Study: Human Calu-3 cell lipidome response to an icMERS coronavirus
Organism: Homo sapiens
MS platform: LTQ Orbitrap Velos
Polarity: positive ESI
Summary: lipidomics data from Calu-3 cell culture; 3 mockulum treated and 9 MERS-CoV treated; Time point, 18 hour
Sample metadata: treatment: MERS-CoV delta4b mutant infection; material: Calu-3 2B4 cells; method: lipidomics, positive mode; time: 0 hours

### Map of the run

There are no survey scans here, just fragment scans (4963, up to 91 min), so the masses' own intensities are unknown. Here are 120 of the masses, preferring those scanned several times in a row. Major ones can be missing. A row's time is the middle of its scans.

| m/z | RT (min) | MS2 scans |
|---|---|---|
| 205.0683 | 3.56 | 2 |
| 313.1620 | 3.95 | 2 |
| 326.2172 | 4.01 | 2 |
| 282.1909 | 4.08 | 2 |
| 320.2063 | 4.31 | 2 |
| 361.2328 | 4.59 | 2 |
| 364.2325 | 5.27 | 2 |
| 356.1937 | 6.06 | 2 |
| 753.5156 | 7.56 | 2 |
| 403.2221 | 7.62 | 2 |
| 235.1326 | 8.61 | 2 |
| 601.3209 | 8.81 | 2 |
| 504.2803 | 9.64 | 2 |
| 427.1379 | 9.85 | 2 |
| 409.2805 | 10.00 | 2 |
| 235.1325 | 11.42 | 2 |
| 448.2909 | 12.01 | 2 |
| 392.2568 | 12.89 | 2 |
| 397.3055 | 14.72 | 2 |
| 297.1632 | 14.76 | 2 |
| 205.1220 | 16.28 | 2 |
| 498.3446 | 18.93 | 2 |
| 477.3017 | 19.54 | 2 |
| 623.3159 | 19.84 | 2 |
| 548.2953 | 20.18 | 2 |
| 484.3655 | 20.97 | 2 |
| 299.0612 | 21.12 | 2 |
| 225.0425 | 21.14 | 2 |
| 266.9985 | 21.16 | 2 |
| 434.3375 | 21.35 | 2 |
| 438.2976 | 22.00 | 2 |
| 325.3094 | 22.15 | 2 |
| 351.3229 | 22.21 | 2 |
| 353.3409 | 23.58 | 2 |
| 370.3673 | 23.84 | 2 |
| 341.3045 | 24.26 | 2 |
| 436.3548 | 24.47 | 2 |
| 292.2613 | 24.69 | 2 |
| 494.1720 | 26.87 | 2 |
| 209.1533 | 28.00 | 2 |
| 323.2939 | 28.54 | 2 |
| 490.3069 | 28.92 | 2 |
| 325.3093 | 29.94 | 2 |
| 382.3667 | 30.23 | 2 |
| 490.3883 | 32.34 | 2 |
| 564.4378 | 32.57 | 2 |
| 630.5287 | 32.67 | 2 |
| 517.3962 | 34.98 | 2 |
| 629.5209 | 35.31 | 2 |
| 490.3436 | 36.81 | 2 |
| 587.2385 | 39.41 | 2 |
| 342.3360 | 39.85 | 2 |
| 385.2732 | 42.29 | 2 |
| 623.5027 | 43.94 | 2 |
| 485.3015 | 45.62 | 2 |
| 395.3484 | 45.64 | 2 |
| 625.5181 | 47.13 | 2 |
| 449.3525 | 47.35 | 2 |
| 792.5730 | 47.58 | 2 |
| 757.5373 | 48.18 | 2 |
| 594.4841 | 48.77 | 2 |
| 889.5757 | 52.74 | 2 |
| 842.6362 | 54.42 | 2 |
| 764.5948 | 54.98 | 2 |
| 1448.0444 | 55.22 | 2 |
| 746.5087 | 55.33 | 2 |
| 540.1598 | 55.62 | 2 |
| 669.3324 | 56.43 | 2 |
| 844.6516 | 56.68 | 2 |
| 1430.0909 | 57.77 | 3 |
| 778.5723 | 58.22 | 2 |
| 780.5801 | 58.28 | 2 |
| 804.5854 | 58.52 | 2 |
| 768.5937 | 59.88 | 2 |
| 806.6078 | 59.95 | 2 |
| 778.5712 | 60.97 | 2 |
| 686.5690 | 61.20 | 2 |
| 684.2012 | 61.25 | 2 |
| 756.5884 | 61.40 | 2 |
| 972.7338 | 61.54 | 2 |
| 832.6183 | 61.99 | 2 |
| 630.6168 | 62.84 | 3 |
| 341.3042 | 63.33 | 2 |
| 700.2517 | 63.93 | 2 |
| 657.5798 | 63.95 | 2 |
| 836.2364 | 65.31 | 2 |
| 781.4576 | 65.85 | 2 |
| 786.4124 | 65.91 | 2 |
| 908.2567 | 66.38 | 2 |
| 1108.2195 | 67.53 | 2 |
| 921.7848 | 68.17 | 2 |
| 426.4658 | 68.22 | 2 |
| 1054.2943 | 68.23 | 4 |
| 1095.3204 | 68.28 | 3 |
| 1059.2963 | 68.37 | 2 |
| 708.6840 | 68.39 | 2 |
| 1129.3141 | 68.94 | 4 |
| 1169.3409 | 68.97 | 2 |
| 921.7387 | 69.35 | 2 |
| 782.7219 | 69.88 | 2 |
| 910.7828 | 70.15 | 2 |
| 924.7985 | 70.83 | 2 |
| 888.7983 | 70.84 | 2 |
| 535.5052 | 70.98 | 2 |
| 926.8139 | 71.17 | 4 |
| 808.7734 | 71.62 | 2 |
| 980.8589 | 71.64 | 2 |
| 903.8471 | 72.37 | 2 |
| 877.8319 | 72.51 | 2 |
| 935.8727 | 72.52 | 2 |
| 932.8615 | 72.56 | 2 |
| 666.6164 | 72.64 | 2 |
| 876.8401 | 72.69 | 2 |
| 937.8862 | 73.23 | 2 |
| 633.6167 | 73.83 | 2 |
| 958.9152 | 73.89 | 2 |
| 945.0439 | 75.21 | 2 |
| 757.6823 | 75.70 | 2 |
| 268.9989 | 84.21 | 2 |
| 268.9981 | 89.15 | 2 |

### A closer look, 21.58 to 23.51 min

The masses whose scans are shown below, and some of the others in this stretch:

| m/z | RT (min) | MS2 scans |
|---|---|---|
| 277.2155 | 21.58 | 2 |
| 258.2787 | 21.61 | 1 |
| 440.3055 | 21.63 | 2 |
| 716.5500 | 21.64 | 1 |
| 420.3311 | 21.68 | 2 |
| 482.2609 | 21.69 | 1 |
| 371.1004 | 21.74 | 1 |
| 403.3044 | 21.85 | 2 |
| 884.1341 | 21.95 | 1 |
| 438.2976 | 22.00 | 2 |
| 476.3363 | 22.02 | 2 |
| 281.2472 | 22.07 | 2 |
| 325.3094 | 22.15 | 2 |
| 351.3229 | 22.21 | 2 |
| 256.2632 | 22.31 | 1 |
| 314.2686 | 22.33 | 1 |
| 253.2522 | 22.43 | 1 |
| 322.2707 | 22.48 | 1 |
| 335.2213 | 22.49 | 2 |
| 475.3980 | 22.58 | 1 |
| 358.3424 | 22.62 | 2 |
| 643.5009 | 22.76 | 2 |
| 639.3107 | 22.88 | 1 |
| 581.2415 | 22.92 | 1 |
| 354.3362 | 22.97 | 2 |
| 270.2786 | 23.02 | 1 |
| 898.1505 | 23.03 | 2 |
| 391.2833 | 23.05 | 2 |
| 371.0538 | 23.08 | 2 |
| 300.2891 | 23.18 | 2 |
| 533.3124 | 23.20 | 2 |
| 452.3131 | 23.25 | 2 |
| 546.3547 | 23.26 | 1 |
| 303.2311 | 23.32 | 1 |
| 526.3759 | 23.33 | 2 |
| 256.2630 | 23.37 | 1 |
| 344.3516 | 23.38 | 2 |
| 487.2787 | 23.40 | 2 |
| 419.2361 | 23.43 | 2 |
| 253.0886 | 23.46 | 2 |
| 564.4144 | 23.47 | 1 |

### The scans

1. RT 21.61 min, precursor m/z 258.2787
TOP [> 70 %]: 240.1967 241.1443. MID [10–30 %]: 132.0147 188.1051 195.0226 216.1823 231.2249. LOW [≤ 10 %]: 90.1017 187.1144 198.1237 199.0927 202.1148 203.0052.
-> Tentative composition C16H36NO+. Some main peaks are unassigned, so the spectrum may be mixed.

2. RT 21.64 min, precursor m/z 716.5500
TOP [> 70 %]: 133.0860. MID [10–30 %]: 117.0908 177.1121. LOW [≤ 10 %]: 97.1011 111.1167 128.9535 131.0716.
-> [M+NH4]+ of C36H74O12; a weak lead is CCCCCCCCCCCCCCOCCOCCOCCOCCOCCOCCOCCOCCOCCOCCOCCO or something close to it.
Peak assignments: 177.1121: C8H17O4+; 133.0860: C6H13O3+; 117.0908: C6H13O2+; 97.1011: C7H13+

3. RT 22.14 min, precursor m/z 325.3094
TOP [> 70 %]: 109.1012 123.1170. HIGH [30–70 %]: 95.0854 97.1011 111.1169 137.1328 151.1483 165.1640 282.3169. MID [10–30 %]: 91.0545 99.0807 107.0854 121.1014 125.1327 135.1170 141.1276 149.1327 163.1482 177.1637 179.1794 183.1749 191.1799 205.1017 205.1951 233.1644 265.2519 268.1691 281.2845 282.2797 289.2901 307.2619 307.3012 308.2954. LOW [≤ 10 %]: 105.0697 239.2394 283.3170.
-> Likely formula C21H40O2 ([M+H]+, ion C21H41O2+).
Peak assignments: 307.3012: C21H39O+ loss of H2O; 289.2901: C21H37+ loss of 2 H2O; 281.2845: C19H37O+ loss of C2H4O; 265.2519: C18H33O+ loss of C3H8O; 183.1749: C12H23O+; 179.1794: C13H23+; 177.1637: C13H21+; 165.1640: C12H21+; 163.1482: C12H19+; 151.1483: C11H19+; 149.1327: C11H17+; 141.1276: C9H17O+; 137.1328: C10H17+; 135.1170: C10H15+; 125.1327: C9H17+; 123.1170: C9H15+; 121.1014: C9H13+; 111.1169: C8H15+; 109.1012: C8H13+; 107.0854: C8H11+; 105.0697: C8H9+; 99.0807: C6H11O+; 97.1011: C7H13+; 95.0854: C7H11+; 91.0545: C7H7+

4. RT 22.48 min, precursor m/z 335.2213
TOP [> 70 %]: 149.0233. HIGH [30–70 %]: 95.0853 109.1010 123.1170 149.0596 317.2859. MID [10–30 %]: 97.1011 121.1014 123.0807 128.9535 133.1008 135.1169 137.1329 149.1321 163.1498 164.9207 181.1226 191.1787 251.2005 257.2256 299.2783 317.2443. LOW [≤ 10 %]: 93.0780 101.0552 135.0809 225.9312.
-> Likely formula C20H30O4 ([M+H]+, ion C20H31O4+).
Peak assignments: 257.2256: C19H29+ loss of CH2O4; 251.2005: C16H27O2+ loss of C4H4O2; 191.1787: C14H23+; 181.1226: C11H17O2+; 149.1321: C11H17+; 149.0596: C9H9O2+; 149.0233: C8H5O3+; 137.1329: C10H17+; 135.1169: C10H15+; 135.0809: C9H11O+; 133.1008: C10H13+; 123.1170: C9H15+; 123.0807: C8H11O+; 121.1014: C9H13+; 109.1010: C8H13+; 97.1011: C7H13+; 95.0853: C7H11+

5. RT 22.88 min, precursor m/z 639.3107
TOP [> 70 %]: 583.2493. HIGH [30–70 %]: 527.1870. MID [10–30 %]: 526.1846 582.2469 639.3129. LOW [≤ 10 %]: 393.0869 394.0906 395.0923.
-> Precursor loses C4H8 to 583.2493. Candidate ion formulas, none certain: C31H47N2O12+, score 0.19.

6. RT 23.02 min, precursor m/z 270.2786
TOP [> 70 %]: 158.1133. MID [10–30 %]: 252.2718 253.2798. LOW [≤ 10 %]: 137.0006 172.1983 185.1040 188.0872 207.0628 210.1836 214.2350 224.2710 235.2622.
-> Tentative composition C17H36NO+. Some main peaks are unassigned, so the spectrum may be mixed.

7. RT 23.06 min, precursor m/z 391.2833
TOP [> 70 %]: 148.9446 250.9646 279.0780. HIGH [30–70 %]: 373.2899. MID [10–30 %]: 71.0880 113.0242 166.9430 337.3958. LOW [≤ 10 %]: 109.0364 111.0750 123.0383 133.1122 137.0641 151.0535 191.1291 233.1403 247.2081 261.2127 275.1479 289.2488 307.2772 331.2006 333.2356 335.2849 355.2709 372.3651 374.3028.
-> Tentative composition C24H39O4+. Some main peaks are unassigned, so the spectrum may be mixed.

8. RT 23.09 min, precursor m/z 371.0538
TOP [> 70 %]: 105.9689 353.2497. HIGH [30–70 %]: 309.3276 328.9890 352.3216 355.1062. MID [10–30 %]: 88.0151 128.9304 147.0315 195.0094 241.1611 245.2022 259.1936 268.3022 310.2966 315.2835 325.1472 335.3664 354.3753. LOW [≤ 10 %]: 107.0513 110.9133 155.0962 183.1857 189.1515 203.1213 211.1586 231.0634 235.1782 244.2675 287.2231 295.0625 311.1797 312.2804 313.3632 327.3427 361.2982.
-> Likely metal adduct ion. A better scan would help confirm this.

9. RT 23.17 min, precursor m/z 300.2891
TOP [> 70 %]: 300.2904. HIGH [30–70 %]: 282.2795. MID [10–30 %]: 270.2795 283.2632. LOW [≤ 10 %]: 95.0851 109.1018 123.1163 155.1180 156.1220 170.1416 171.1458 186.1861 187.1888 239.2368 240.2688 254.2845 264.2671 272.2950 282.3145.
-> Likely formula C18H37NO2 ([M+H]+, ion C18H38NO2+).
Peak assignments: 300.2904: C18H38NO2+ (precursor); 283.2632: C18H35O2+ loss of NH3; 282.2795: C18H36NO+ loss of H2O; 272.2950: C17H38NO+ loss of CO; 270.2795: C17H36NO+ loss of CH2O; 254.2845: C17H36N+ loss of CH2O2; 240.2688: C16H34N+ loss of C2H4O2; 239.2368: C16H31O+ loss of C2H7NO; 186.1861: C11H24NO+; 123.1163: C9H15+; 95.0851: C7H11+

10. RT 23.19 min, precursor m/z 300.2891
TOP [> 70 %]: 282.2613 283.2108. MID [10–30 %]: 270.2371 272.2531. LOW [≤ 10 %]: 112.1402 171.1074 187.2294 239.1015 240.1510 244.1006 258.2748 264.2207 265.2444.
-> Composition C18H38NO2+; not identified further. Some main peaks are unassigned, so the spectrum may be mixed.

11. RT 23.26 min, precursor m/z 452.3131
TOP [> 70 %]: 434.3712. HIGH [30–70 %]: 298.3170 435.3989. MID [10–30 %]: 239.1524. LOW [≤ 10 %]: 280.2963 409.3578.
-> Composition C22H47NO6P+; not identified further. A better scan would help confirm this. Some main peaks are unassigned, so the spectrum may be mixed.

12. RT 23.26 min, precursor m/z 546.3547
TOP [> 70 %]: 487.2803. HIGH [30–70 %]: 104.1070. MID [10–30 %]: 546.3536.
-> Likely the lipid LPC 18:0 (C26H54NO7P, [M+Na]+).
Peak assignments: 546.3536: C26H54NNaO7P+ (precursor); 487.2803: C23H45NaO7P+ loss of C3H9N; 104.1070: C5H14NO+

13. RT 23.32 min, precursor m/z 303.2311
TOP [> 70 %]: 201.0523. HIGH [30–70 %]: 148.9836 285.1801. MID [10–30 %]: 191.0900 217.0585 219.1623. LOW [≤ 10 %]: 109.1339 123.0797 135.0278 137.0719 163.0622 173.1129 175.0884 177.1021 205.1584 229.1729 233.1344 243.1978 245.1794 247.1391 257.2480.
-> Composition C20H31O2+; not identified further. A better scan would help confirm this. Some main peaks are unassigned, so the spectrum may be mixed.

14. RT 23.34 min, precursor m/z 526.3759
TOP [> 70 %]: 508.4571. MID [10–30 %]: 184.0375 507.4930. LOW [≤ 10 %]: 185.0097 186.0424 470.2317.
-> Tentative composition C26H55NO7P+. The selected precursor is its M+2 isotope peak.

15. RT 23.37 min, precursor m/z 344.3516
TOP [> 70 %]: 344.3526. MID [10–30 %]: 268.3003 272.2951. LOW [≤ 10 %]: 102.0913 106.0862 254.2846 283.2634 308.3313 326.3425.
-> Composition C21H46NO2+; not identified further.
Peak assignments: 344.3526: C21H46NO2+ (precursor); 326.3425: C21H44NO+ loss of H2O; 272.2951: C17H38NO+ loss of C4H8O; 268.3003: C18H38N+ loss of C3H8O2; 106.0862: C4H12NO2+; 102.0913: C5H12NO+

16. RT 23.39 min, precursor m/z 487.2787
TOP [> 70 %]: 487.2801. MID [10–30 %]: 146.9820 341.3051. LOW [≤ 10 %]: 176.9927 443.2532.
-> Likely formula C23H45O7P ([M+Na]+, ion C23H45NaO7P+).
Candidates for C23H45O7P [M+Na]+, with the chance of each: CCCCCCCCCCCCCCCCCC(=O)OCC(O)COP1(=O)OCCO1 (in silico) 19%; other 81%
Peak assignments: 487.2801: C23H45NaO7P+ (precursor); 443.2532: C21H41NaO6P+ loss of C2H4O; 341.3051: C21H41O3+; 176.9927: C3H7NaO5P+; 146.9820: C2H5NaO4P+

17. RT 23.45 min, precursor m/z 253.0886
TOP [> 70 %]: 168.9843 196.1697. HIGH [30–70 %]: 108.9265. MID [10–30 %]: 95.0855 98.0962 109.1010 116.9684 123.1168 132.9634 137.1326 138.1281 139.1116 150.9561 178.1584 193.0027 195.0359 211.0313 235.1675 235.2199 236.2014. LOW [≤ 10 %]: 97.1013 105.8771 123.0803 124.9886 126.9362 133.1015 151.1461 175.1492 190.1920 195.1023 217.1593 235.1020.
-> Small ions: 133.1015 C10H13+, 123.1168 C9H15+, 109.1010 C8H13+, 97.1013 C7H13+, 95.0855 C7H11+.

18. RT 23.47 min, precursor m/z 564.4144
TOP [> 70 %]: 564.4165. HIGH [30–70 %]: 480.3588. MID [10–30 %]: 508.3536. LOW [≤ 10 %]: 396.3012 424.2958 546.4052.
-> Tentative composition C35H54N3O3+.
Peak assignments: 564.4165: C35H54N3O3+ (precursor); 508.3536: C31H46N3O3+ loss of C4H8; 480.3588: C30H46N3O2+ loss of C5H8O; 424.2958: C26H38N3O2+

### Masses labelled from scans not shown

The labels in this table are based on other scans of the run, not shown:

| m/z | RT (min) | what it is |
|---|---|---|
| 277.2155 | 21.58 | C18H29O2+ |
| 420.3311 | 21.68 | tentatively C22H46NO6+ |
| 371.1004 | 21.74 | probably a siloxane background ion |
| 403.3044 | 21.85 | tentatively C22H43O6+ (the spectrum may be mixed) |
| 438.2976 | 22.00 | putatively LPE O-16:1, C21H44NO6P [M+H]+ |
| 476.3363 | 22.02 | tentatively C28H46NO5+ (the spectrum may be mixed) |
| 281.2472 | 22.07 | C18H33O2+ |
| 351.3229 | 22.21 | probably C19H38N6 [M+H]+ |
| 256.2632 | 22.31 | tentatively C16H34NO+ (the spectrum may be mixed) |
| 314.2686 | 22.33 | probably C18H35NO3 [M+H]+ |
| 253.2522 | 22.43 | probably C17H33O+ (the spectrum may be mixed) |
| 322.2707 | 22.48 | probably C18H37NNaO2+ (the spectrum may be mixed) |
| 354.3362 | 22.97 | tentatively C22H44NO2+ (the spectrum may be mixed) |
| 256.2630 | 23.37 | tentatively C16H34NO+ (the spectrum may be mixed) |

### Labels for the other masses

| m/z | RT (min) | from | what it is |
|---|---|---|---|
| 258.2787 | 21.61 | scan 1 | tentatively C16H36NO+ (the spectrum may be mixed) |
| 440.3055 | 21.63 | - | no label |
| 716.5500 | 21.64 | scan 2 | tentatively CCCCCCCCCCCCCCOCCOCCOCCOCCOCCOCCOCCOCCOCCOCCOCCO or an isomer, C36H74O12 [M+NH4]+, usually a lab contaminant |
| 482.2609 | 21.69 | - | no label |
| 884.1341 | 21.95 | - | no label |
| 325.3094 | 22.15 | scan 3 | probably C21H40O2 [M+H]+ |
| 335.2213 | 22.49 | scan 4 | probably C20H30O4 [M+H]+ |
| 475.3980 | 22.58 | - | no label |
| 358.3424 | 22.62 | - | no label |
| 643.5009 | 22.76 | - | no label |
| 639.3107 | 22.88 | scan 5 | no label |
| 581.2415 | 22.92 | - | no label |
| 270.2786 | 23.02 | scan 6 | tentatively C17H36NO+ (the spectrum may be mixed) |
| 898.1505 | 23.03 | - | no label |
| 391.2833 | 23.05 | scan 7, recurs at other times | tentatively C24H39O4+ (the spectrum may be mixed) (perhaps background, or a peak's tail) |
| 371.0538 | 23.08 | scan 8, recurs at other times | probably a metal adduct ion (perhaps background, or a peak's tail) |
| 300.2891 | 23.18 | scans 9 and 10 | probably C18H37NO2 [M+H]+ |
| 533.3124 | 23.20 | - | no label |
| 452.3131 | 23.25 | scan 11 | probably C22H47NO6P+ (the spectrum may be mixed) |
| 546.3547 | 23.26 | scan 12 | likely LPC 18:0, C26H54NO7P [M+Na]+ |
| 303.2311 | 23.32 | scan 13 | probably C20H31O2+ (the spectrum may be mixed) |
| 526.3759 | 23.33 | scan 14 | perhaps an isotope peak of C26H55NO7P+ |
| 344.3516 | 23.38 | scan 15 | C21H46NO2+ |
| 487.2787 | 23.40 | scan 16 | probably C23H45O7P [M+Na]+ |
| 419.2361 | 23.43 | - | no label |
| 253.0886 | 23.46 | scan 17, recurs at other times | no label (perhaps background, or a peak's tail) |
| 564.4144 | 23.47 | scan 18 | tentatively C35H54N3O3+ |